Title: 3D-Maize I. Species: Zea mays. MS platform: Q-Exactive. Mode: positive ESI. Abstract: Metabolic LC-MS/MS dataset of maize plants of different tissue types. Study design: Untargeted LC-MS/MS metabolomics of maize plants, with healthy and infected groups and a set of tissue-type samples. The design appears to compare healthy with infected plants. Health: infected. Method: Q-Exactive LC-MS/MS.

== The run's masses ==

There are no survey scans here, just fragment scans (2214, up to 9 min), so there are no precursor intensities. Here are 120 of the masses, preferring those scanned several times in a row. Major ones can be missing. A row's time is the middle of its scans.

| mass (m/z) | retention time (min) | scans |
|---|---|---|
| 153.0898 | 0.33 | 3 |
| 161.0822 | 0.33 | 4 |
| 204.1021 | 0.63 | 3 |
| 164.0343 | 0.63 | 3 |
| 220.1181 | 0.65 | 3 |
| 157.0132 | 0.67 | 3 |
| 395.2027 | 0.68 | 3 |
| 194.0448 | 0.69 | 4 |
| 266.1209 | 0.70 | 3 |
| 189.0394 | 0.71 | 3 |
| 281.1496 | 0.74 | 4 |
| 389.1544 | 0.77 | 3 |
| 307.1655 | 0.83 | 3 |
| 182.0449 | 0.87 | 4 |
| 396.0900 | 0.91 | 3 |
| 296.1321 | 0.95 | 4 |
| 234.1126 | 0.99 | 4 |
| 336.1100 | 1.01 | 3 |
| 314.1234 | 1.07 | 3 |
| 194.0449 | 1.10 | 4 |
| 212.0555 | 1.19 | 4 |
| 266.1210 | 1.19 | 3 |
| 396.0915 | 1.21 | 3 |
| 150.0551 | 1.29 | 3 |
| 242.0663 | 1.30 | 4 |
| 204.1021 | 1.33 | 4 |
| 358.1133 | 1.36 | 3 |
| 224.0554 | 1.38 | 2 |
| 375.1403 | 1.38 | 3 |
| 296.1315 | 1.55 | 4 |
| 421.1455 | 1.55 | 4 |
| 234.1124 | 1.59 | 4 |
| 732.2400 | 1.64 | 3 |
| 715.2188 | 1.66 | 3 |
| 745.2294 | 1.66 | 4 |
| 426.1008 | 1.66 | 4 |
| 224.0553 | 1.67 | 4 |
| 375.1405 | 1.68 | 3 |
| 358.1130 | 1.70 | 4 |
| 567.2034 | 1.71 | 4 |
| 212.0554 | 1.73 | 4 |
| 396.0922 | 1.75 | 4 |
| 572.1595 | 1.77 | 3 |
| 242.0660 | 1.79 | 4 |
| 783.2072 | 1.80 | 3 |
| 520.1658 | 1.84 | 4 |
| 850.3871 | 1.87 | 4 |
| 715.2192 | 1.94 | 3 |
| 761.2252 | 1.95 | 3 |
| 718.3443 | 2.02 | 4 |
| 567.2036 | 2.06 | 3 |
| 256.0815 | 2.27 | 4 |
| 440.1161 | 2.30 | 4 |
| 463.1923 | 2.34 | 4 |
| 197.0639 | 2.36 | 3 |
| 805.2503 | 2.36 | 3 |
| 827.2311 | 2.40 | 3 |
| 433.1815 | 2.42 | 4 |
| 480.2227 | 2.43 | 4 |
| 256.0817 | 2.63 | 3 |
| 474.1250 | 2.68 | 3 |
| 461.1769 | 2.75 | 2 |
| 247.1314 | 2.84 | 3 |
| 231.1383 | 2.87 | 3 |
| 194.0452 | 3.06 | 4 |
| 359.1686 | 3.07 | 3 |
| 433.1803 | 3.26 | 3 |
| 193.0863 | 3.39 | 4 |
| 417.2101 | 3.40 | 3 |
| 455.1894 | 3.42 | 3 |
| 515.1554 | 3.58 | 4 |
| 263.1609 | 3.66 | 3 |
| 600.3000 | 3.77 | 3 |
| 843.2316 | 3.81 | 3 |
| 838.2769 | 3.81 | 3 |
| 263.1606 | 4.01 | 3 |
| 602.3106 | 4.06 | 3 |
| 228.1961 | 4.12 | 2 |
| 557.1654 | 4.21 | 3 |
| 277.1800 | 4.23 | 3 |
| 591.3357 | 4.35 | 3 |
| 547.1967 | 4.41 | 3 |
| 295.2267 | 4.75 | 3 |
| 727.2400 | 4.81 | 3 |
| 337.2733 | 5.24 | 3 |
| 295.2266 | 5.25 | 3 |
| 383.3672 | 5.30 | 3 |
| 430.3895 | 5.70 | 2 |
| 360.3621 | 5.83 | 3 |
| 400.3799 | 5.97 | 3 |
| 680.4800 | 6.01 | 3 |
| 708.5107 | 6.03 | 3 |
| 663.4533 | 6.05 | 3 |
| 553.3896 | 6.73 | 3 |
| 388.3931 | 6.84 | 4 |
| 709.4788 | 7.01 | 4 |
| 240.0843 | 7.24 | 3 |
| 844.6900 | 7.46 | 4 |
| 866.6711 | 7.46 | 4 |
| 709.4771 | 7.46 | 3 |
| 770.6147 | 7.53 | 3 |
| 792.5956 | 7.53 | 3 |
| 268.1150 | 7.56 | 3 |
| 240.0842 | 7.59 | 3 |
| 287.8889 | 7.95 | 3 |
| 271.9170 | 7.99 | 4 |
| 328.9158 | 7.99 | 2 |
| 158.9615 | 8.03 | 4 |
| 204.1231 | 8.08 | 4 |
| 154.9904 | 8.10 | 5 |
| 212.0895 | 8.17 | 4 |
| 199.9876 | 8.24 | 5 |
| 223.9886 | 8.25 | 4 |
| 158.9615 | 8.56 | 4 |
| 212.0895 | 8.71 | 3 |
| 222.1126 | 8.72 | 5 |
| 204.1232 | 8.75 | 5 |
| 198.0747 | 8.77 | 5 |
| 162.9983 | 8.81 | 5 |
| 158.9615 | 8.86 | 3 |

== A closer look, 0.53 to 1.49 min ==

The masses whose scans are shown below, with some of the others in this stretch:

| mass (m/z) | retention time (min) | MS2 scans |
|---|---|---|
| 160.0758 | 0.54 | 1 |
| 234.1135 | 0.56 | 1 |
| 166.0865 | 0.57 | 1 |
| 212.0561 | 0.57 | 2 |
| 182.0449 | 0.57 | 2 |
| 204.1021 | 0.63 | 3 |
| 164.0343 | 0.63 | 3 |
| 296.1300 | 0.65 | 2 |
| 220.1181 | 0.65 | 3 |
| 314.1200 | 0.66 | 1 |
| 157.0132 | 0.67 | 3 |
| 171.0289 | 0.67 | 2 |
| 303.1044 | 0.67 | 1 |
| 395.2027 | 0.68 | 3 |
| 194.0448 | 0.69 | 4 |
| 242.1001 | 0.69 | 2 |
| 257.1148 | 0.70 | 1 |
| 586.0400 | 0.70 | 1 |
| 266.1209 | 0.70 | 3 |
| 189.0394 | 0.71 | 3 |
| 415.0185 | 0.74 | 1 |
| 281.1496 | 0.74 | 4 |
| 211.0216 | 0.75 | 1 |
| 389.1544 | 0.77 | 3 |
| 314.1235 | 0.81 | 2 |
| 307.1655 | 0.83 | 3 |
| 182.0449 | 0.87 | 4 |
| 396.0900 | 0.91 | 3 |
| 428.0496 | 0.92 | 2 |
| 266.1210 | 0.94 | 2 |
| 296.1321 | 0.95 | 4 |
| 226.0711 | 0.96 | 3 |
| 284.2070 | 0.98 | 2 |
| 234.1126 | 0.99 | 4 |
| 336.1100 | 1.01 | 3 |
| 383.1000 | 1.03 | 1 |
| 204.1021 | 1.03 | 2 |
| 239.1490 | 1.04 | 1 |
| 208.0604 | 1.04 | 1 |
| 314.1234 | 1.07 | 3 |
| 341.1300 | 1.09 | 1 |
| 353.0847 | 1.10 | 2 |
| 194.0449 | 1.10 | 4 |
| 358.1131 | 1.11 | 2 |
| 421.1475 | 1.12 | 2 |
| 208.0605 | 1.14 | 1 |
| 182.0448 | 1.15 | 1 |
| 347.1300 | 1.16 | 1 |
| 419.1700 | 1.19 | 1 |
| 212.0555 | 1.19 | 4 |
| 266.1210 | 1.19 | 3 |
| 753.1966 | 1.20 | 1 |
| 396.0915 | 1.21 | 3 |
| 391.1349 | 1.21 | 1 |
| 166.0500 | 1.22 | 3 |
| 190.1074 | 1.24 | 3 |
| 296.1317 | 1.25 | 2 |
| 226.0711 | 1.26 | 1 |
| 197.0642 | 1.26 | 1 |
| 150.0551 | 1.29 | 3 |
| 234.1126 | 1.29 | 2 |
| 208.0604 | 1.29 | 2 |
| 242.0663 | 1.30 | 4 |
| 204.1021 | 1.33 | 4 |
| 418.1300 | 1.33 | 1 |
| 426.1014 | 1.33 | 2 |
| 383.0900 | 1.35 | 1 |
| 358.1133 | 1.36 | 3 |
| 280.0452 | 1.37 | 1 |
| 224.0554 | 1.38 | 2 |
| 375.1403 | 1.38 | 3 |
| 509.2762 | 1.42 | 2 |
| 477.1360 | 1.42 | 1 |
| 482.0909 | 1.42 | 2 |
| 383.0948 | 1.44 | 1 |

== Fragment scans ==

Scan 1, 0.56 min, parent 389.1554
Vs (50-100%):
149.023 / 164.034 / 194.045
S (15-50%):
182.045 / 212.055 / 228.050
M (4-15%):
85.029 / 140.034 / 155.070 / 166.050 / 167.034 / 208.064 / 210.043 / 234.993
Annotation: Tentative formulas, best first: C16H25N2O9+, score 0.50. Under C16H25N2O9+: assigned product ions: 228.050 C9H10NO6+, 212.055 C9H10NO5+, 194.045 C9H8NO4+, 182.045 C8H8NO4+, 167.034 C8H7O4+, 166.050 C8H8NO3+, 164.034 C8H6NO3+, 155.070 C8H11O3+, 149.023 C8H5O3+, 140.034 C6H6NO3+, 85.029 C4H5O2+.

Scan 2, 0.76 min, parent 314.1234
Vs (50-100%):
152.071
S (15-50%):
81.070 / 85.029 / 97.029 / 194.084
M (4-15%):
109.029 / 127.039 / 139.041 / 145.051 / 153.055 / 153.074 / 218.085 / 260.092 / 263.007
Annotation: C14H20NO7+; most likely C14H19NO7 as [M+H]+. No structure assigned.
Peak assignments: 81.070 C6H9+; 85.029 C4H5O2+; 97.029 C5H5O2+; 109.029 C6H5O2+; 127.039 C6H7O3+; 152.071 C8H10NO2+; 153.055 C8H9O3+; 260.092 C14H14NO4+
Ranked candidates for C14H19NO7 [M+H]+: O=C1C2CC=CCC2C(=O)N1C1OC(CO)C(O)C(O)C1O (in silico): 0.20; none of these: 0.80

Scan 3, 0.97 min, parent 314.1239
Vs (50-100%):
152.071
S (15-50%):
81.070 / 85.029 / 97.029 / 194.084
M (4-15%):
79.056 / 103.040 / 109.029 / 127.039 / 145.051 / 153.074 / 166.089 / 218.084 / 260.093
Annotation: C14H20NO7+; most likely C14H19NO7 as [M+H]+. No structure assigned.
Peak assignments: 81.070 C6H9+; 85.029 C4H5O2+; 97.029 C5H5O2+; 109.029 C6H5O2+; 127.039 C6H7O3+; 152.071 C8H10NO2+; 260.093 C14H14NO4+
Ranked candidates for C14H19NO7 [M+H]+: O=C1C2CC=CCC2C(=O)N1C1OC(CO)C(O)C(O)C1O (in silico): 0.20; none of these: 0.80

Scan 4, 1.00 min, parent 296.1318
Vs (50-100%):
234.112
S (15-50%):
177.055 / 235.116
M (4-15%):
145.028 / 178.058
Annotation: C15H22NO3S+; most likely C15H22NO3S as [M]+. No structure assigned.
Peak assignments: 145.028 C9H5O2+; 177.055 C10H9O3+; 234.112 C13H16NO3+
Ranked candidates for C15H22NO3S [M]+: COc1cc(C=CC(=O)NCCC[S+](C)C)ccc1O (in silico): 0.23; none of these: 0.77

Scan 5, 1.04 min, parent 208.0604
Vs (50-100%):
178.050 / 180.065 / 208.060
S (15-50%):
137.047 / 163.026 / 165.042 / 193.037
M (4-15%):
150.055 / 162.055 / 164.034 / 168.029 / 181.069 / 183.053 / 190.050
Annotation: Composition C10H10NO4+; not identified further.
Peak assignments: 137.047 C7H7NO2+•; 150.055 C8H8NO2+; 162.055 C9H8NO2+; 163.026 C8H5NO3+•; 164.034 C8H6NO3+; 165.042 C8H7NO3+•; 168.029 C7H6NO4+; 178.050 C9H8NO3+; 180.065 C9H10NO3+; 183.053 C8H9NO4+•; 190.050 C10H8NO3+; 193.037 C9H7NO4+•; 208.060 C10H10NO4+ (precursor)

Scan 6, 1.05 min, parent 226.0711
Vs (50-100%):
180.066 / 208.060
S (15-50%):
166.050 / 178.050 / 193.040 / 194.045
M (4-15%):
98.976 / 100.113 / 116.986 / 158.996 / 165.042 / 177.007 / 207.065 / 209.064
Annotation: C10H12NO5+; most likely C10H11NO5 as [M+H]+. No structure assigned.
Peak assignments: 165.042 C8H7NO3+•; 166.050 C8H8NO3+; 178.050 C9H8NO3+; 180.066 C9H10NO3+; 194.045 C9H8NO4+; 208.060 C10H10NO4+

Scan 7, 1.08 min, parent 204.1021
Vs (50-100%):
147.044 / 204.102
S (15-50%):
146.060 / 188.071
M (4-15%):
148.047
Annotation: Composition C12H14NO2+; not identified further.
Peak assignments: 146.060 C9H8NO+; 147.044 C9H7O2+; 188.071 C11H10NO2+; 204.102 C12H14NO2+ (precursor)

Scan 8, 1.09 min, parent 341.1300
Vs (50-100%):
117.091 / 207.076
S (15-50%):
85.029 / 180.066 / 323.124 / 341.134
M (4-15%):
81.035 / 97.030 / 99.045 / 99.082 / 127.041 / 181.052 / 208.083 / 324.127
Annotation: Fragments with one fitting formula: 117.091 C6H13O2+, 85.029 C4H5O2+.

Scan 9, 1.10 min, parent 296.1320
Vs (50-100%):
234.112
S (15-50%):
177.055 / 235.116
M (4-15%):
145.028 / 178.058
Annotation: C15H22NO3S+; most likely C15H22NO3S as [M]+. No structure assigned.
Peak assignments: 145.028 C9H5O2+; 177.055 C10H9O3+; 234.112 C13H16NO3+
Ranked candidates for C15H22NO3S [M]+: COc1cc(C=CC(=O)NCCC[S+](C)C)ccc1O (in silico): 0.23; none of these: 0.77

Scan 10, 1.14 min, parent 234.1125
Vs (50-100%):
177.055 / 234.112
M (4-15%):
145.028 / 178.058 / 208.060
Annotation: Composition C13H16NO3+; not identified further.
Peak assignments: 145.028 C9H5O2+; 177.055 C10H9O3+; 234.112 C13H16NO3+ (precursor)

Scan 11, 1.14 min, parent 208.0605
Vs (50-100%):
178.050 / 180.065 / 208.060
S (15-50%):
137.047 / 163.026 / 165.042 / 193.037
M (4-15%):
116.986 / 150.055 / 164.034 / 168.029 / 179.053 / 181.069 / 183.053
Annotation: Composition C10H10NO4+; not identified further.
Peak assignments: 137.047 C7H7NO2+•; 150.055 C8H8NO2+; 163.026 C8H5NO3+•; 164.034 C8H6NO3+; 165.042 C8H7NO3+•; 168.029 C7H6NO4+; 178.050 C9H8NO3+; 180.065 C9H10NO3+; 183.053 C8H9NO4+•; 193.037 C9H7NO4+•; 208.060 C10H10NO4+ (precursor)

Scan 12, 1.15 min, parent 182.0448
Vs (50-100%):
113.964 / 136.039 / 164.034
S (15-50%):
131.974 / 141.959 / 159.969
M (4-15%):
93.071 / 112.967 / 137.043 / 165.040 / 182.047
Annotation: [M+H]+ of C8H7NO4, probably DIBOA, O=C1C(O)Oc2ccccc2N1O. Much of the strong signal is not assigned to this ion.

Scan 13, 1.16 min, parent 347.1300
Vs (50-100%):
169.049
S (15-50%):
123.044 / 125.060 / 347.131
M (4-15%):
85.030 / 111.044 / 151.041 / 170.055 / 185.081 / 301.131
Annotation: Tentative composition C13H24NaO9+. This scan alone may not settle the call.
Peak assignments: 111.044 C6H7O2+; 123.044 C7H7O2+; 125.060 C7H9O2+; 169.049 C8H9O4+; 185.081 C9H13O4+; 347.131 C13H24NaO9+ (precursor)

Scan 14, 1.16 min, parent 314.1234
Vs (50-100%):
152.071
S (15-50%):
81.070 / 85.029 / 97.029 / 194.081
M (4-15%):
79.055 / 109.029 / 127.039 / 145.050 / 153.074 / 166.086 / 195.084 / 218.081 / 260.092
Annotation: C14H20NO7+; most likely C14H19NO7 as [M+H]+. No structure assigned.
Peak assignments: 79.055 C6H7+; 81.070 C6H9+; 85.029 C4H5O2+; 97.029 C5H5O2+; 109.029 C6H5O2+; 127.039 C6H7O3+; 145.050 C6H9O4+; 152.071 C8H10NO2+; 166.086 C9H12NO2+; 194.081 C10H12NO3+; 218.081 C12H12NO3+; 260.092 C14H14NO4+
Ranked candidates for C14H19NO7 [M+H]+: O=C1C2CC=CCC2C(=O)N1C1OC(CO)C(O)C(O)C1O (in silico): 0.20; none of these: 0.80

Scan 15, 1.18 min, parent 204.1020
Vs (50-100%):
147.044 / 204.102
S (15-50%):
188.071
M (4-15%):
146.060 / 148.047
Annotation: Composition C12H14NO2+; not identified further.
Peak assignments: 146.060 C9H8NO+; 147.044 C9H7O2+; 188.071 C11H10NO2+; 204.102 C12H14NO2+ (precursor)

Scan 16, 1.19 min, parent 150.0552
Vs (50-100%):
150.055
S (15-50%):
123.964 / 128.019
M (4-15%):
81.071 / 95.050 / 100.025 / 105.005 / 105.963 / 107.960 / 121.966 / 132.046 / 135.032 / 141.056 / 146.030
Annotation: Tentative composition C8H8NO2+. This ion alone may not settle the call.

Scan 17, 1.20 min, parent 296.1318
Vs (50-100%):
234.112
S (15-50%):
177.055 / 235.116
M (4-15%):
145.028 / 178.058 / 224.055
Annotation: C15H22NO3S+; most likely C15H22NO3S as [M]+. No structure assigned.
Peak assignments: 145.028 C9H5O2+; 177.055 C10H9O3+; 234.112 C13H16NO3+
Ranked candidates for C15H22NO3S [M]+: COc1cc(C=CC(=O)NCCC[S+](C)C)ccc1O (in silico): 0.23; none of these: 0.77

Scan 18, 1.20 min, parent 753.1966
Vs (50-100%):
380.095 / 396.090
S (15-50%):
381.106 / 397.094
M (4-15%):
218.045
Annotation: Unknown.

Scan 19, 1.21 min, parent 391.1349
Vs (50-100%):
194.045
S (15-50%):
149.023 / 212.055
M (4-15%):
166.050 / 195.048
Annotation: [M+NH4]+ of C15H19NO10; probably DIMBOA + O-Hex, COc1ccc2c(c1)OC(OC1OC(CO)C(O)C(O)C1O)C(=O)N2O or a near isomer.
Peak assignments: 149.023 C8H5O3+; 166.050 C8H8NO3+; 194.045 C9H8NO4+; 212.055 C9H10NO5+

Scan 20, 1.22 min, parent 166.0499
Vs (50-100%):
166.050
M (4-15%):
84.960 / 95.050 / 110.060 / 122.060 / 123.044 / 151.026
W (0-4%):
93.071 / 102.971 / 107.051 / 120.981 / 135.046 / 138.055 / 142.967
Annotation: Composition C8H8NO3+; not identified further. May be an in-source fragment.
Peak assignments: 95.050 C6H7O+; 110.060 C6H8NO+; 122.060 C7H8NO+; 123.044 C7H7O2+; 138.055 C7H8NO2+; 151.026 C7H5NO3+•; 166.050 C8H8NO3+ (precursor)

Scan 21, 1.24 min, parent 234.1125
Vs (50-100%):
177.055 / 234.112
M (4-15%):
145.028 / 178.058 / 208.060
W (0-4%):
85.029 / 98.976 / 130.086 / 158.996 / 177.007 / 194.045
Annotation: Composition C13H16NO3+; not identified further.
Peak assignments: 85.029 C4H5O2+; 130.086 C6H12NO2+; 145.028 C9H5O2+; 177.055 C10H9O3+; 234.112 C13H16NO3+ (precursor)

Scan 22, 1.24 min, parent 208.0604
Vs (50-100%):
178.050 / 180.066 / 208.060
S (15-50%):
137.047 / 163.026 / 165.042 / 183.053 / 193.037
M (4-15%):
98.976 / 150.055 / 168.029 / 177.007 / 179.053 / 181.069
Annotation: Composition C10H10NO4+; not identified further.
Peak assignments: 137.047 C7H7NO2+•; 150.055 C8H8NO2+; 163.026 C8H5NO3+•; 165.042 C8H7NO3+•; 168.029 C7H6NO4+; 178.050 C9H8NO3+; 180.066 C9H10NO3+; 183.053 C8H9NO4+•; 193.037 C9H7NO4+•; 208.060 C10H10NO4+ (precursor)

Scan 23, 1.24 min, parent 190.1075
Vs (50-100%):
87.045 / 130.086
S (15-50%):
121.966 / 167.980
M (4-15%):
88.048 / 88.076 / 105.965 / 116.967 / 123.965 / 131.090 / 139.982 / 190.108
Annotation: Composition C8H16NO4+; not identified further. Class: Carboxylic acids and derivatives.
Peak assignments: 87.045 C4H7O2+; 88.076 C4H10NO+; 130.086 C6H12NO2+; 190.108 C8H16NO4+ (precursor)

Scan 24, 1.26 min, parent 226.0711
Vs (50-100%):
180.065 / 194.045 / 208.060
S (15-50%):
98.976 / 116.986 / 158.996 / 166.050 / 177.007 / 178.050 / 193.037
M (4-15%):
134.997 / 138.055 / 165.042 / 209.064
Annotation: C10H12NO5+; most likely C10H11NO5 as [M+H]+. No structure assigned.
Peak assignments: 138.055 C7H8NO2+; 165.042 C8H7NO3+•; 166.050 C8H8NO3+; 178.050 C9H8NO3+; 180.065 C9H10NO3+; 193.037 C9H7NO4+•; 194.045 C9H8NO4+; 208.060 C10H10NO4+

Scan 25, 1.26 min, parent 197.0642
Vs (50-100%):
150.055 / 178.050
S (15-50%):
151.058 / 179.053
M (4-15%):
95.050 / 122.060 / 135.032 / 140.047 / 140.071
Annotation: C9H10NO4+; most likely C9H9NO4 as [M+H]+. No structure assigned. What was isolated is the M+1 isotope of that ion.

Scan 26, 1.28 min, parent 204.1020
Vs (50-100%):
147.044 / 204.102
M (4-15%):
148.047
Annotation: Composition C12H14NO2+; not identified further.
Peak assignments: 147.044 C9H7O2+; 204.102 C12H14NO2+ (precursor)

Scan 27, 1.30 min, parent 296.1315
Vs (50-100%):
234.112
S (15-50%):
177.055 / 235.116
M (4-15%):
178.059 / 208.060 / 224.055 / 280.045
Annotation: C15H22NO3S+; most likely C15H22NO3S as [M]+. No structure assigned.
Peak assignments: 177.055 C10H9O3+; 234.112 C13H16NO3+
Ranked candidates for C15H22NO3S [M]+: COc1cc(C=CC(=O)NCCC[S+](C)C)ccc1O (in silico): 0.23; none of these: 0.77

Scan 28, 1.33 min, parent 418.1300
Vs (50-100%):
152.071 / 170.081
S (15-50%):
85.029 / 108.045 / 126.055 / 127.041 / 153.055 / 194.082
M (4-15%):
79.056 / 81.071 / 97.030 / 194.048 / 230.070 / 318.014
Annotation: Fragments with one fitting formula: 153.055 C8H9O3+, 126.055 C6H8NO2+, 108.045 C6H6NO+, 85.029 C4H5O2+.

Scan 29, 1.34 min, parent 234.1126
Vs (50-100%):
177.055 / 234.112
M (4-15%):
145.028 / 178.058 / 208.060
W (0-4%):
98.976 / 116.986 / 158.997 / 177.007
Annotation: Composition C13H16NO3+; not identified further.
Peak assignments: 145.028 C9H5O2+; 177.055 C10H9O3+; 234.112 C13H16NO3+ (precursor)

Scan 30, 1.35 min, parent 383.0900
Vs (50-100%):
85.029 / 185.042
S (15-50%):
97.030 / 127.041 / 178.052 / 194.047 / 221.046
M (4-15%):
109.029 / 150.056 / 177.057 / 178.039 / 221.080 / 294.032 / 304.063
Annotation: Fragments with one fitting formula: 109.029 C6H5O2+, 85.029 C4H5O2+.

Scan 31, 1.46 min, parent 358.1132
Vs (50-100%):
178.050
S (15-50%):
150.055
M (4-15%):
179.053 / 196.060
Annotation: [M+H]+ of C15H19NO9; probably HMBOA + O-Hex, COc1ccc2c(c1)OC(OC1OC(CO)C(O)C(O)C1O)C(=O)N2 or a near isomer.
Peak assignments: 150.055 C8H8NO2+; 178.050 C9H8NO3+; 196.060 C9H10NO4+

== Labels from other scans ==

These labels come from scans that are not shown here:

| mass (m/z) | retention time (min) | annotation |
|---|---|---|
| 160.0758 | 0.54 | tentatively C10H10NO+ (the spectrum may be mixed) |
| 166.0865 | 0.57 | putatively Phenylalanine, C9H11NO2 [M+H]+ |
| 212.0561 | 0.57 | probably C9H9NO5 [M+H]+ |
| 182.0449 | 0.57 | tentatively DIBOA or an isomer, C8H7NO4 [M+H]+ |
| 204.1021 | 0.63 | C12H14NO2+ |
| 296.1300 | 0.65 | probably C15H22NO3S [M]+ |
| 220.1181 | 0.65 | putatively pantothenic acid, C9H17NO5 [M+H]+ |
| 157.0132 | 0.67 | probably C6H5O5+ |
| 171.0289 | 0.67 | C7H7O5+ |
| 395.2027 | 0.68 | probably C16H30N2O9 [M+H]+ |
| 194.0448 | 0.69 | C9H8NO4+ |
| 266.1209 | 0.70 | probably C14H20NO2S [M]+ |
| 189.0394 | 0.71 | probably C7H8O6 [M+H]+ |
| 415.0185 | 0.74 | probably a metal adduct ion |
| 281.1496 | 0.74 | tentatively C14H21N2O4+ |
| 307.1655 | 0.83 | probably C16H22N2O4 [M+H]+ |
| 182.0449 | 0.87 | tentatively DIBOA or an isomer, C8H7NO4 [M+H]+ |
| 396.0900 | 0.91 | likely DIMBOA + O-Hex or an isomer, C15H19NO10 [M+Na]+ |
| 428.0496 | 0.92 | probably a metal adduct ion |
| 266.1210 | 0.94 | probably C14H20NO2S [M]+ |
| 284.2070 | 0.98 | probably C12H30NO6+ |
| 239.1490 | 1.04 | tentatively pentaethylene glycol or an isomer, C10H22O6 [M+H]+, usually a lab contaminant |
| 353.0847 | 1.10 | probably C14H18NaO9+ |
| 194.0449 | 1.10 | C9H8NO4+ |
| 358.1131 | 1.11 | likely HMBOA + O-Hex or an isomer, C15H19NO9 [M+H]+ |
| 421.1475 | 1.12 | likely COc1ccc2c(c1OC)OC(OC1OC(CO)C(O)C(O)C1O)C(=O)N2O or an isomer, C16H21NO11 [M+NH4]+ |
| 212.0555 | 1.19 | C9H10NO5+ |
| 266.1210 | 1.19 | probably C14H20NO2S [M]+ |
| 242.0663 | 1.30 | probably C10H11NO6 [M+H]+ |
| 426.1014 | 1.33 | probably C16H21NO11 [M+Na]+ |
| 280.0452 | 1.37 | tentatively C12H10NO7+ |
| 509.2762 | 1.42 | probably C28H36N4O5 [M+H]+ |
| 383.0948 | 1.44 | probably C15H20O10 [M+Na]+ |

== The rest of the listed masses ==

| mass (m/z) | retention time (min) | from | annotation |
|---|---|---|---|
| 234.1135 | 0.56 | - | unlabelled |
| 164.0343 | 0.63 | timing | probably [M+H-H2O]+ of the molecule that gives 182.0449 (tentatively DIBOA or an isomer) |
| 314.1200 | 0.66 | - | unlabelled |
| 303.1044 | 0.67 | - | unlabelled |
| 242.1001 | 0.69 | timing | probably [M+Na]+ of the molecule that gives 220.1181 (putatively pantothenic acid) |
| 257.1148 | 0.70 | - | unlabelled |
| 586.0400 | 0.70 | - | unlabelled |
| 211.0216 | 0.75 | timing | probably [M+Na]+ of the molecule that gives 189.0394 (C7H8O6) |
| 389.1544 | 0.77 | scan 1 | unlabelled |
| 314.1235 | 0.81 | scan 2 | probably C14H19NO7 [M+H]+ |
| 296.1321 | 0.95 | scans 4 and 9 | probably C15H22NO3S [M]+ |
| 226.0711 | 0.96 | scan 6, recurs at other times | probably C10H11NO5 [M+H]+ (perhaps background, or a peak's tail) |
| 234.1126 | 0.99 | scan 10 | C13H16NO3+ |
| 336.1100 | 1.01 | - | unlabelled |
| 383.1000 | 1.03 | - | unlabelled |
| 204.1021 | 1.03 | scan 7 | C12H14NO2+ |
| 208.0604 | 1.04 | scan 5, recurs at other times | C10H10NO4+ (perhaps background, or a peak's tail) |
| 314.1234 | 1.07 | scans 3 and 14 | probably C14H19NO7 [M+H]+ |
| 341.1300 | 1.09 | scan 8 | unlabelled |
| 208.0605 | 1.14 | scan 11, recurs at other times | C10H10NO4+ (perhaps background, or a peak's tail) |
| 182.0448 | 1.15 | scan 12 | likely DIBOA, C8H7NO4 [M+H]+ (the spectrum may be mixed) |
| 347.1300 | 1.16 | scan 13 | tentatively C13H24NaO9+ |
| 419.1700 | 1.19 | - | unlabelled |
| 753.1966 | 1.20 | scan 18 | unlabelled |
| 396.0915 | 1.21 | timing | probably [M+Na]+ of the molecule that gives 391.1349 (likely DIMBOA + O-Hex or an isomer) |
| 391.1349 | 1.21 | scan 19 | likely DIMBOA + O-Hex or an isomer, C15H19NO10 [M+NH4]+ |
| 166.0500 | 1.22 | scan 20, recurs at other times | C8H8NO3+ (perhaps background, or a peak's tail) |
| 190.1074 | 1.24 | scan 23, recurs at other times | C8H16NO4+ (perhaps background, or a peak's tail) |
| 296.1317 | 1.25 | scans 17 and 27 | probably C15H22NO3S [M]+ |
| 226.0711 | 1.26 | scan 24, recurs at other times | probably C10H11NO5 [M+H]+ (perhaps background, or a peak's tail) |
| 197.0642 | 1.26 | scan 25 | perhaps an isotope peak of C9H10NO4+ |
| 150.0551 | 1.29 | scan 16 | tentatively C8H8NO2+ |
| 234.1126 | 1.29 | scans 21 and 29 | C13H16NO3+ |
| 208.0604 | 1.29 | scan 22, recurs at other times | C10H10NO4+ (perhaps background, or a peak's tail) |
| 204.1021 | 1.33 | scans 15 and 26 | C12H14NO2+ |
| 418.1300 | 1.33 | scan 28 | unlabelled |
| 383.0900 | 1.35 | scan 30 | unlabelled |
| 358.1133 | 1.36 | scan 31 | likely HMBOA + O-Hex or an isomer, C15H19NO9 [M+H]+ |
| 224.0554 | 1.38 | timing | probably [M+H-H2O]+ of the molecule that gives 242.0663 (C10H11NO6) |
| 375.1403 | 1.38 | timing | probably [M+NH4]+ of the molecule that gives 358.1133 (likely HMBOA + O-Hex or an isomer) |
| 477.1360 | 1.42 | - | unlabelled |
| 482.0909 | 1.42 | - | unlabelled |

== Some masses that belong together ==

- At 0.57 min, 2 masses probably come from one molecule, tentatively DIBOA or an isomer (C8H7NO4): 182.0449 [M+H]+ and 164.0343 [M+H-H2O]+.
- At 0.65 min, 2 masses probably come from one molecule, putatively pantothenic acid (C9H17NO5): 220.1181 [M+H]+ and 242.1001 [M+Na]+.
- At 0.71 min, 2 masses probably come from one molecule, C7H8O6: 189.0394 [M+H]+ and 211.0216 [M+Na]+.
- At 1.21 min, 2 masses probably come from one molecule, likely DIMBOA + O-Hex or an isomer (C15H19NO10): 391.1349 [M+NH4]+ and 396.0915 [M+Na]+.
- At 1.30 min, 2 masses probably come from one molecule, C10H11NO6: 242.0663 [M+H]+ and 224.0554 [M+H-H2O]+.
- At 1.36 min, 2 masses probably come from one molecule, likely HMBOA + O-Hex or an isomer (C15H19NO9): 358.1133 [M+H]+ and 375.1403 [M+NH4]+.